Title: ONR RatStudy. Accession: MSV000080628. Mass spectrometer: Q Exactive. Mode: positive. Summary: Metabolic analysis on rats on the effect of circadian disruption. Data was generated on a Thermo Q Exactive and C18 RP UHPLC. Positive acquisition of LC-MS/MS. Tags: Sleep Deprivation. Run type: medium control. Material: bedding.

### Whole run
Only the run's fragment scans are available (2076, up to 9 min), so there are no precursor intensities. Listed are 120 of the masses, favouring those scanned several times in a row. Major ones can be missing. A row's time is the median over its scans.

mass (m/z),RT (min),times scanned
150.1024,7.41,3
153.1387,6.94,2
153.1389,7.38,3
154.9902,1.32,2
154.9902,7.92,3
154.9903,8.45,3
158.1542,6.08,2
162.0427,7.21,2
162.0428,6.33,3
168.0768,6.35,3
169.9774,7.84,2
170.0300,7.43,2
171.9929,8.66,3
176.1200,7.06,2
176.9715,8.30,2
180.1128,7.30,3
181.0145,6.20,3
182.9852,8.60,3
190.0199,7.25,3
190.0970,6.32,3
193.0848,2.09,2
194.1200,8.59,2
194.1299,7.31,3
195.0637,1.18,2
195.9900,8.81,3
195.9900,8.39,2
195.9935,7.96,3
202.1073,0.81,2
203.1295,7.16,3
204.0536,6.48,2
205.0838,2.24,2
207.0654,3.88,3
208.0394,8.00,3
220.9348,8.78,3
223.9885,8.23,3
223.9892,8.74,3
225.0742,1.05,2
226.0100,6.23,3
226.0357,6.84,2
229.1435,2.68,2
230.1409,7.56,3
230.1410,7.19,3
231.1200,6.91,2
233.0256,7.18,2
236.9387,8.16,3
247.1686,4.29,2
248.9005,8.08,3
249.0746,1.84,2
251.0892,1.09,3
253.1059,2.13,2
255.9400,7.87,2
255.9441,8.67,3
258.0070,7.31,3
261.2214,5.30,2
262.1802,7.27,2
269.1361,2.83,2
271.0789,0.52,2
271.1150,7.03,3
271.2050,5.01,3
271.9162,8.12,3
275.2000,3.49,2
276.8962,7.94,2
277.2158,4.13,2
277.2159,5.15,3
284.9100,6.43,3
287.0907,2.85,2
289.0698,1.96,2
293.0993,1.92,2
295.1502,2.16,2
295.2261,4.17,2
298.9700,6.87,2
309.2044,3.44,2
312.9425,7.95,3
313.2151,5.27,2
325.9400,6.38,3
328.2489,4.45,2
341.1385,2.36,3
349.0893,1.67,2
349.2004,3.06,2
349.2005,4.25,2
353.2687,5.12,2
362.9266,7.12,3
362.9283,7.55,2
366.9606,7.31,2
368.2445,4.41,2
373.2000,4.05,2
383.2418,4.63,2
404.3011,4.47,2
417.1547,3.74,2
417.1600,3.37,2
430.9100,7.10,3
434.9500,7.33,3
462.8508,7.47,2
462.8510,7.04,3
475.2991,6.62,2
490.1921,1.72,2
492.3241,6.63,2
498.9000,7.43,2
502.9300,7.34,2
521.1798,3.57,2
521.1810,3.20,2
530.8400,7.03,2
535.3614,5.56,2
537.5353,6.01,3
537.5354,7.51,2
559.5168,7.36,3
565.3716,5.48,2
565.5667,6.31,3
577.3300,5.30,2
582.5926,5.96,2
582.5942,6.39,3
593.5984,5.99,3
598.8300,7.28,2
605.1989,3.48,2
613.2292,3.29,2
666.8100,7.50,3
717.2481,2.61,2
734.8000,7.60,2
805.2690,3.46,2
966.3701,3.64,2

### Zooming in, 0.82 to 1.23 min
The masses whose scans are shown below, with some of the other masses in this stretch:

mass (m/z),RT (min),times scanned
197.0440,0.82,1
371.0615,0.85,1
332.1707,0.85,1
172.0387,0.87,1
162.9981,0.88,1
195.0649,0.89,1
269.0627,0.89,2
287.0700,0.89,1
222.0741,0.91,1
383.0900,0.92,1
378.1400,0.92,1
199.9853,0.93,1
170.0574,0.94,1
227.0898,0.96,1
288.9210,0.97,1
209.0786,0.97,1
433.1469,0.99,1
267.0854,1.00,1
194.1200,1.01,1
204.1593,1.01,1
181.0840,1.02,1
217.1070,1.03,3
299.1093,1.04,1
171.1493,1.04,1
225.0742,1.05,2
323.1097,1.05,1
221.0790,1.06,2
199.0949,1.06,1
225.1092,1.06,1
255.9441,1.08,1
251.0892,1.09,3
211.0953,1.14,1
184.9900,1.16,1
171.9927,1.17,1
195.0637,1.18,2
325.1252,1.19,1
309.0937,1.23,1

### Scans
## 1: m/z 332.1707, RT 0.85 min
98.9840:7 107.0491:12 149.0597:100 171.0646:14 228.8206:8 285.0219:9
Tentative formulas, best first: C15H26NO7+ 0.36.

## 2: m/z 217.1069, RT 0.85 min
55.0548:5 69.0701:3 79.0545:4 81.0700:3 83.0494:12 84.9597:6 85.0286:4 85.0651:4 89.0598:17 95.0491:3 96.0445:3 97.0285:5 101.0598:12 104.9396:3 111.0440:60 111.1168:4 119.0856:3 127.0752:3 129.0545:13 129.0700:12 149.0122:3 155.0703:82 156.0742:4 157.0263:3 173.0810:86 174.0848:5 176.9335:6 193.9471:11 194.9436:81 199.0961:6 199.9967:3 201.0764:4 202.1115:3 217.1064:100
Tentatively Lactone G (AA-DEG), O=C1CCCCC(=O)OCCOCCO1 or a related isomer (C10H16O5, [M+H]+). (p = 0.59).
Possible structures for C10H16O5 [M+H]+ (probability):
- Lactone G (AA-DEG), O=C1CCCCC(=O)OCCOCCO1: 0.37
- something else: 0.63
Peak assignments:
- 55.0548 C4H7+
- 79.0545 C6H7+
- 83.0494 C5H7O+
- 85.0286 C4H5O2+
- 85.0651 C5H9O+
- 89.0598 C4H9O2+
- 97.0285 C5H5O2+
- 101.0598 C5H9O2+
- 111.0440 C6H7O2+
- 111.1168 C8H15+
- 129.0545 C6H9O3+ (C4H8O2 lost)
- 155.0703 C8H11O3+ (C2H6O2 lost)
- 173.0810 C8H13O4+ (C2H4O lost)
- 199.0961 C10H15O4+ (H2O lost)
- 201.0764 C9H13O5+ (CH4 lost)
- 217.1064 precursor

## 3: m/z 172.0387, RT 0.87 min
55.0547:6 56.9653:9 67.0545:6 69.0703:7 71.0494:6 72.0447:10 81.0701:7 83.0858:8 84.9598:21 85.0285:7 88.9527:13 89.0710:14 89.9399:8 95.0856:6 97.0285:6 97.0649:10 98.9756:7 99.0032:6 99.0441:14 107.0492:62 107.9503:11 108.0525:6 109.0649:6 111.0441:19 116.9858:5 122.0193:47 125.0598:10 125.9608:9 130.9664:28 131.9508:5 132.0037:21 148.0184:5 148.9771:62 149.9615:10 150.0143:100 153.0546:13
Unknown.

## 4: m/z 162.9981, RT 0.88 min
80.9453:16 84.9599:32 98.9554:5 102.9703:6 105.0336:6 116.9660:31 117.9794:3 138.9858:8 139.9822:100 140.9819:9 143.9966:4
Reads as inorganic or metal-containing ion. (p = 0.80)

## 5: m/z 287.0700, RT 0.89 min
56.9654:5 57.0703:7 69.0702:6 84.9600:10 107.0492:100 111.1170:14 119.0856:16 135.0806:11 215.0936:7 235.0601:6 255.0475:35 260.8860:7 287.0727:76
Low-mass fragments fit 119.0856 C9H11+, 111.1170 C8H15+, 69.0702 C5H9+, 57.0703 C4H9+.

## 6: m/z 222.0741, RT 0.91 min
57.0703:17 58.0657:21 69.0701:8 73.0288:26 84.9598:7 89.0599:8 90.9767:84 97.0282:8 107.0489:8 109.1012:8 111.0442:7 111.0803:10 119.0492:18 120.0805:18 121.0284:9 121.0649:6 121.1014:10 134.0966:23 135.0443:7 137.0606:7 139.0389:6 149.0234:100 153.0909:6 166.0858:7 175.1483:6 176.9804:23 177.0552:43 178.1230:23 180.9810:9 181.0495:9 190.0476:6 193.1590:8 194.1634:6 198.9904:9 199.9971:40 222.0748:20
Ion formula C9H13NNaO4+; adduct and structure open. Another ion of the same compound would help confirm this. (p = 0.90).
Peak assignments:
- 57.0703 C4H9+
- 58.0657 C3H8N+
- 69.0701 C5H9+
- 73.0288 C3H5O2+
- 89.0599 C4H9O2+
- 97.0282 C5H5O2+
- 107.0489 C7H7O+
- 109.1012 C8H13+
- 111.0442 C6H7O2+
- 111.0803 C7H11O+
- 119.0492 C8H7O+
- 120.0805 C8H10N+
- 121.0284 C7H5O2+
- 121.0649 C8H9O+
- 135.0443 C8H7O2+
- 137.0606 C8H9O2+ (CH4NNaO2 lost)
- 139.0389 C7H7O3+ (C2H6NNaO lost)
- 149.0234 C8H5O3+
- 153.0909 C9H13O2+ (NNaO2 lost)
- 181.0495 C9H9O4+
- 190.0476 C8H9NNaO3+ (CH4O lost)
- 222.0748 precursor

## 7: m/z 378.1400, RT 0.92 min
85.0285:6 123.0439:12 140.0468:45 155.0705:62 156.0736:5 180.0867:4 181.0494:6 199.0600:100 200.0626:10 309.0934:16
Glucosyringic acid, COc1cc(C(=O)O)cc(OC)c1OC1OC(CO)C(O)C(O)C1O or a close isomer (C15H20O10, [M+NH4]+). (p = 0.93).
Possible structures for C15H20O10 [M+NH4]+ (probability):
- Glucosyringic acid, COc1cc(C(=O)O)cc(OC)c1OC1OC(CO)C(O)C(O)C1O: 0.40
- Benzoic acid + 1O, 2MeO, O-Hex, COc1cc(C(=O)OC2OC(CO)C(O)C(O)C2O)cc(OC)c1O: 0.12
- something else: 0.48
Peak assignments:
- 85.0285 C4H5O2+
- 123.0439 C7H7O2+
- 140.0468 C7H8O3+•
- 155.0705 C8H11O3+
- 181.0494 C9H9O4+
- 199.0600 C9H11O5+

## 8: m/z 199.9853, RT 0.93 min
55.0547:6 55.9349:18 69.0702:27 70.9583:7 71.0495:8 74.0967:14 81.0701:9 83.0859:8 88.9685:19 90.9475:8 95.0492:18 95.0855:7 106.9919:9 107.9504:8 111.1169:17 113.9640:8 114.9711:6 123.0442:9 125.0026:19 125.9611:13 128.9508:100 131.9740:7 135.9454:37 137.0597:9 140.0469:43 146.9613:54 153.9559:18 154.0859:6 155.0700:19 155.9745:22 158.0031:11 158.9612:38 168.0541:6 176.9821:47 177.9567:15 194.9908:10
Reads as inorganic or metal-containing ion. (p = 0.80)

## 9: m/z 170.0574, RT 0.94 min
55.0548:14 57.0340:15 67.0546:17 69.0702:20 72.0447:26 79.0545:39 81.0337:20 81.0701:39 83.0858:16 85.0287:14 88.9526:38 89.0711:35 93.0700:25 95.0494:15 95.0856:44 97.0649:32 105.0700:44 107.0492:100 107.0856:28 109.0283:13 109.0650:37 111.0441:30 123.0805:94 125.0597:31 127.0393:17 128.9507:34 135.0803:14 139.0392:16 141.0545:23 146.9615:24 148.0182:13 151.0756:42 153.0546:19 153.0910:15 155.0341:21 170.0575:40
Low-mass fragments fit 105.0700 C8H9+, 93.0700 C7H9+, 85.0287 C4H5O2+, 79.0545 C6H7+, 72.0447 C3H6NO+, 67.0546 C5H7+, 57.0340 C3H5O+, 55.0548 C4H7+.

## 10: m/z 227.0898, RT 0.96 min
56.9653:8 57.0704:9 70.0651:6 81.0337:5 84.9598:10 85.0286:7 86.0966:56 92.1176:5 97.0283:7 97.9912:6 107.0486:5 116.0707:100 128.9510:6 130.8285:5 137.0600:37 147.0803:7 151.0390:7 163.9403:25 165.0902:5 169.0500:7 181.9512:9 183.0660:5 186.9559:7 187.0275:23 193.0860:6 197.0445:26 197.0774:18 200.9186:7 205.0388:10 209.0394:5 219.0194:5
Low-mass fragments fit 116.0707 C5H10NO2+, 85.0286 C4H5O2+, 70.0651 C4H8N+, 57.0704 C4H9+.

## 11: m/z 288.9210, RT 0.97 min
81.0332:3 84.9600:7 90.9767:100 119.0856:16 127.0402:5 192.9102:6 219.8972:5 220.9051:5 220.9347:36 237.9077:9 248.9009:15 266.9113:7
Reads as inorganic or metal-containing ion. (p = 0.80)

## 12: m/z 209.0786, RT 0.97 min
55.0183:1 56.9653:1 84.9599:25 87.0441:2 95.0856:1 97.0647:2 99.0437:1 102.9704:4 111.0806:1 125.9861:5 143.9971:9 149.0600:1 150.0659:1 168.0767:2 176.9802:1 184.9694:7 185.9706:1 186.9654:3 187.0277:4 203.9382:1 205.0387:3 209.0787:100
Best ion formula, uncertain: C9H14NaO4+. Another ion of the same compound would help confirm this.

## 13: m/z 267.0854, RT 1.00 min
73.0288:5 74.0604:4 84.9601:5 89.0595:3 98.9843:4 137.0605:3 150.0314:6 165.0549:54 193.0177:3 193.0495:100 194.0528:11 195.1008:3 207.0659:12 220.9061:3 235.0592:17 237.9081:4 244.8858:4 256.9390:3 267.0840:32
Likely formula C13H14O6 ([M+H]+, ion C13H15O6+). (p = 0.72).
Possible structures for C13H14O6 [M+H]+ (probability):
- COC(=O)CC1OC(=O)c2c(OC)cc(OC)cc21: 0.08
- COC(=O)CC1OC(=O)c2c1ccc(OC)c2OC (in silico): 0.06
- something else: 0.86
Peak assignments:
- 73.0288 C3H5O2+
- 165.0549 C9H9O3+
- 193.0495 C10H9O4+ (C3H6O2 lost)
- 207.0659 C11H11O4+ (C2H4O2 lost)
- 235.0592 C12H11O5+ (CH4O lost)
- 267.0840 precursor

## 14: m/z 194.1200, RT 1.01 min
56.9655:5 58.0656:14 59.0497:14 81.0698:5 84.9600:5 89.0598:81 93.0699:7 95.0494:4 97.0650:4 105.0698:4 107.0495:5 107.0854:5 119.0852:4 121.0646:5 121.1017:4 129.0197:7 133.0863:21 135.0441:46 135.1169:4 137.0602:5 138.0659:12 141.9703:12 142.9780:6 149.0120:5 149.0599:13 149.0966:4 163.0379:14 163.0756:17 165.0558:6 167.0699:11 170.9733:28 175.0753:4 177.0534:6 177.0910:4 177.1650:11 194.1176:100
Likely formula C11H15NO2 ([M+H]+, ion C11H16NO2+). (p = 0.83).
Possible structures for C11H15NO2 [M+H]+ (probability):
- 4-[2-(methylamino)propyl]benzoic acid, CNC(C)Cc1ccc(C(=O)O)cc1: 0.11
- something else: 0.89
Peak assignments:
- 58.0656 C3H8N+
- 59.0497 C3H7O+
- 81.0698 C6H9+
- 93.0699 C7H9+
- 95.0494 C6H7O+ (C5H9NO lost)
- 97.0650 C6H9O+ (C5H7NO lost)
- 105.0698 C8H9+ (C3H7NO2 lost)
- 107.0495 C7H7O+ (C4H9NO lost)
- 107.0854 C8H11+ (C3H5NO2 lost)
- 119.0852 C9H11+ (C2H5NO2 lost)
- 121.0646 C8H9O+ (C3H7NO lost)
- 121.1017 C9H13+ (C2H3NO2 lost)
- 135.0441 C8H7O2+ (C3H9N lost)
- 135.1169 C10H15+ (CHNO2 lost)
- 137.0602 C8H9O2+ (C3H7N lost)
- 149.0599 C9H9O2+ (C2H7N lost)
- 149.0966 C10H13O+ (CH3NO lost)
- 163.0756 C10H11O2+ (CH5N lost)
- 177.0910 C11H13O2+ (NH3 lost)
- 194.1176 precursor

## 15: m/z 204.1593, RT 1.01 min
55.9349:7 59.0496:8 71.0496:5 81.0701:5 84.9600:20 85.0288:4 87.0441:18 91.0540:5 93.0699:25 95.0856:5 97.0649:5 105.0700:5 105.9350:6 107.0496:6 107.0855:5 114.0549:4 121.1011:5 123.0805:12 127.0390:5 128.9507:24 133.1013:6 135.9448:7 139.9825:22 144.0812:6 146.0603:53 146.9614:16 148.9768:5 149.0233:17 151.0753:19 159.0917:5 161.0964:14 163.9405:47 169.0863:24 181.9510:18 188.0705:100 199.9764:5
Likely formula C10H18O3 ([M+NH4]+, ion C10H22NO3+). Much of the strong signal is not assigned to this ion.

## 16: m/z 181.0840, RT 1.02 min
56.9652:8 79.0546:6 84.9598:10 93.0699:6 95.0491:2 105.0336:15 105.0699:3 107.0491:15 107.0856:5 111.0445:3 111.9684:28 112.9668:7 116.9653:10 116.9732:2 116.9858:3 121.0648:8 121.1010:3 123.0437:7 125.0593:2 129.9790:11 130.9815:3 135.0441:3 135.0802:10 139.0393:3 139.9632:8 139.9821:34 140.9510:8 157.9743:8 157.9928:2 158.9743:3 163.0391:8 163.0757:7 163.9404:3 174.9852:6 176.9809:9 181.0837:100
Best ion formula, uncertain: C8H14NaO3+. The call may need more than this one scan.

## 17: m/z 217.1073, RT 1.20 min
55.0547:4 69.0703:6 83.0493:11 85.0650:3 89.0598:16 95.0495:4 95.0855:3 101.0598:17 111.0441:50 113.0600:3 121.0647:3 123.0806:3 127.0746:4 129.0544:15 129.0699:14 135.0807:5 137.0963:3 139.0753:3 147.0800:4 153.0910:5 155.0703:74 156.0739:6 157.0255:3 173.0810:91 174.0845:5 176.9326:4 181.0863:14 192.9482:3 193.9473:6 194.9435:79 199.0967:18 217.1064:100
Tentatively Lactone G (AA-DEG), O=C1CCCCC(=O)OCCOCCO1 or a related isomer (C10H16O5, [M+H]+). (p = 0.59).
Possible structures for C10H16O5 [M+H]+ (probability):
- Lactone G (AA-DEG), O=C1CCCCC(=O)OCCOCCO1: 0.37
- something else: 0.63
Peak assignments:
- 55.0547 C4H7+
- 69.0703 C5H9+
- 83.0493 C5H7O+
- 89.0598 C4H9O2+
- 95.0495 C6H7O+
- 101.0598 C5H9O2+
- 111.0441 C6H7O2+
- 127.0746 C7H11O2+ (C3H6O3 lost)
- 129.0544 C6H9O3+ (C4H8O2 lost)
- 135.0807 C9H11O+
- 153.0910 C9H13O2+ (CH2O2 + H2O lost)
- 155.0703 C8H11O3+ (C2H6O2 lost)
- 173.0810 C8H13O4+ (C2H4O lost)
- 181.0863 C10H13O3+ (2 H2O lost)
- 199.0967 C10H15O4+ (H2O lost)
- 217.1064 precursor

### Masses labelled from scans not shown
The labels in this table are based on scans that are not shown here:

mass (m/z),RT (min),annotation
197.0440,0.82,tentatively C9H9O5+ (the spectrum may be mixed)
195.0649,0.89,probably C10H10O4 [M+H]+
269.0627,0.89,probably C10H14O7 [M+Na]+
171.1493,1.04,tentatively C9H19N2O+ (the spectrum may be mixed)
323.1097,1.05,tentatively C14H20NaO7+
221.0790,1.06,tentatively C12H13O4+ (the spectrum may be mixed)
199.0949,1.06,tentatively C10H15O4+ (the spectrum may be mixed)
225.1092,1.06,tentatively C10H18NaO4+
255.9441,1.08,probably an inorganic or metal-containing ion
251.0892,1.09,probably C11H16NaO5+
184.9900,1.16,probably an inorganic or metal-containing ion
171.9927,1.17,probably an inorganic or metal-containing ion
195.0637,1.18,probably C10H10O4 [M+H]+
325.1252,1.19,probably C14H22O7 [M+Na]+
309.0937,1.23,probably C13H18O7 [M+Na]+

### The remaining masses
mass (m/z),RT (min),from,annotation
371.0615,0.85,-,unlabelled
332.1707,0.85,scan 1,unlabelled
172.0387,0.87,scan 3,unlabelled
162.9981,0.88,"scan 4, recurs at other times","probably an inorganic or metal-containing ion (perhaps background, or a peak's tail)"
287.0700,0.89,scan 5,unlabelled
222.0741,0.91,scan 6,probably C9H13NNaO4+
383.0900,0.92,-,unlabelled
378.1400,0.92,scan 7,"Glucosyringic acid or an isomer, C15H20O10 [M+NH4]+"
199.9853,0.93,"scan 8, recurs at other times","probably an inorganic or metal-containing ion (perhaps background, or a peak's tail)"
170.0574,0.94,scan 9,unlabelled
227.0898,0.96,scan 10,unlabelled
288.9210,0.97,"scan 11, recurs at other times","probably an inorganic or metal-containing ion (perhaps background, or a peak's tail)"
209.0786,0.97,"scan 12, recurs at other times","tentatively C9H14NaO4+ (perhaps background, or a peak's tail)"
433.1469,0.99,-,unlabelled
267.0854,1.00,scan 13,probably C13H14O6 [M+H]+
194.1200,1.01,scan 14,probably C11H15NO2 [M+H]+
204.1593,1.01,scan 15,probably C10H18O3 [M+NH4]+ (the spectrum may be mixed)
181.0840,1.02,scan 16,tentatively C8H14NaO3+
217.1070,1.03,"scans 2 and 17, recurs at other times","tentatively Lactone G (AA-DEG) or an isomer, C10H16O5 [M+H]+, usually a lab contaminant (perhaps background, or a peak's tail)"
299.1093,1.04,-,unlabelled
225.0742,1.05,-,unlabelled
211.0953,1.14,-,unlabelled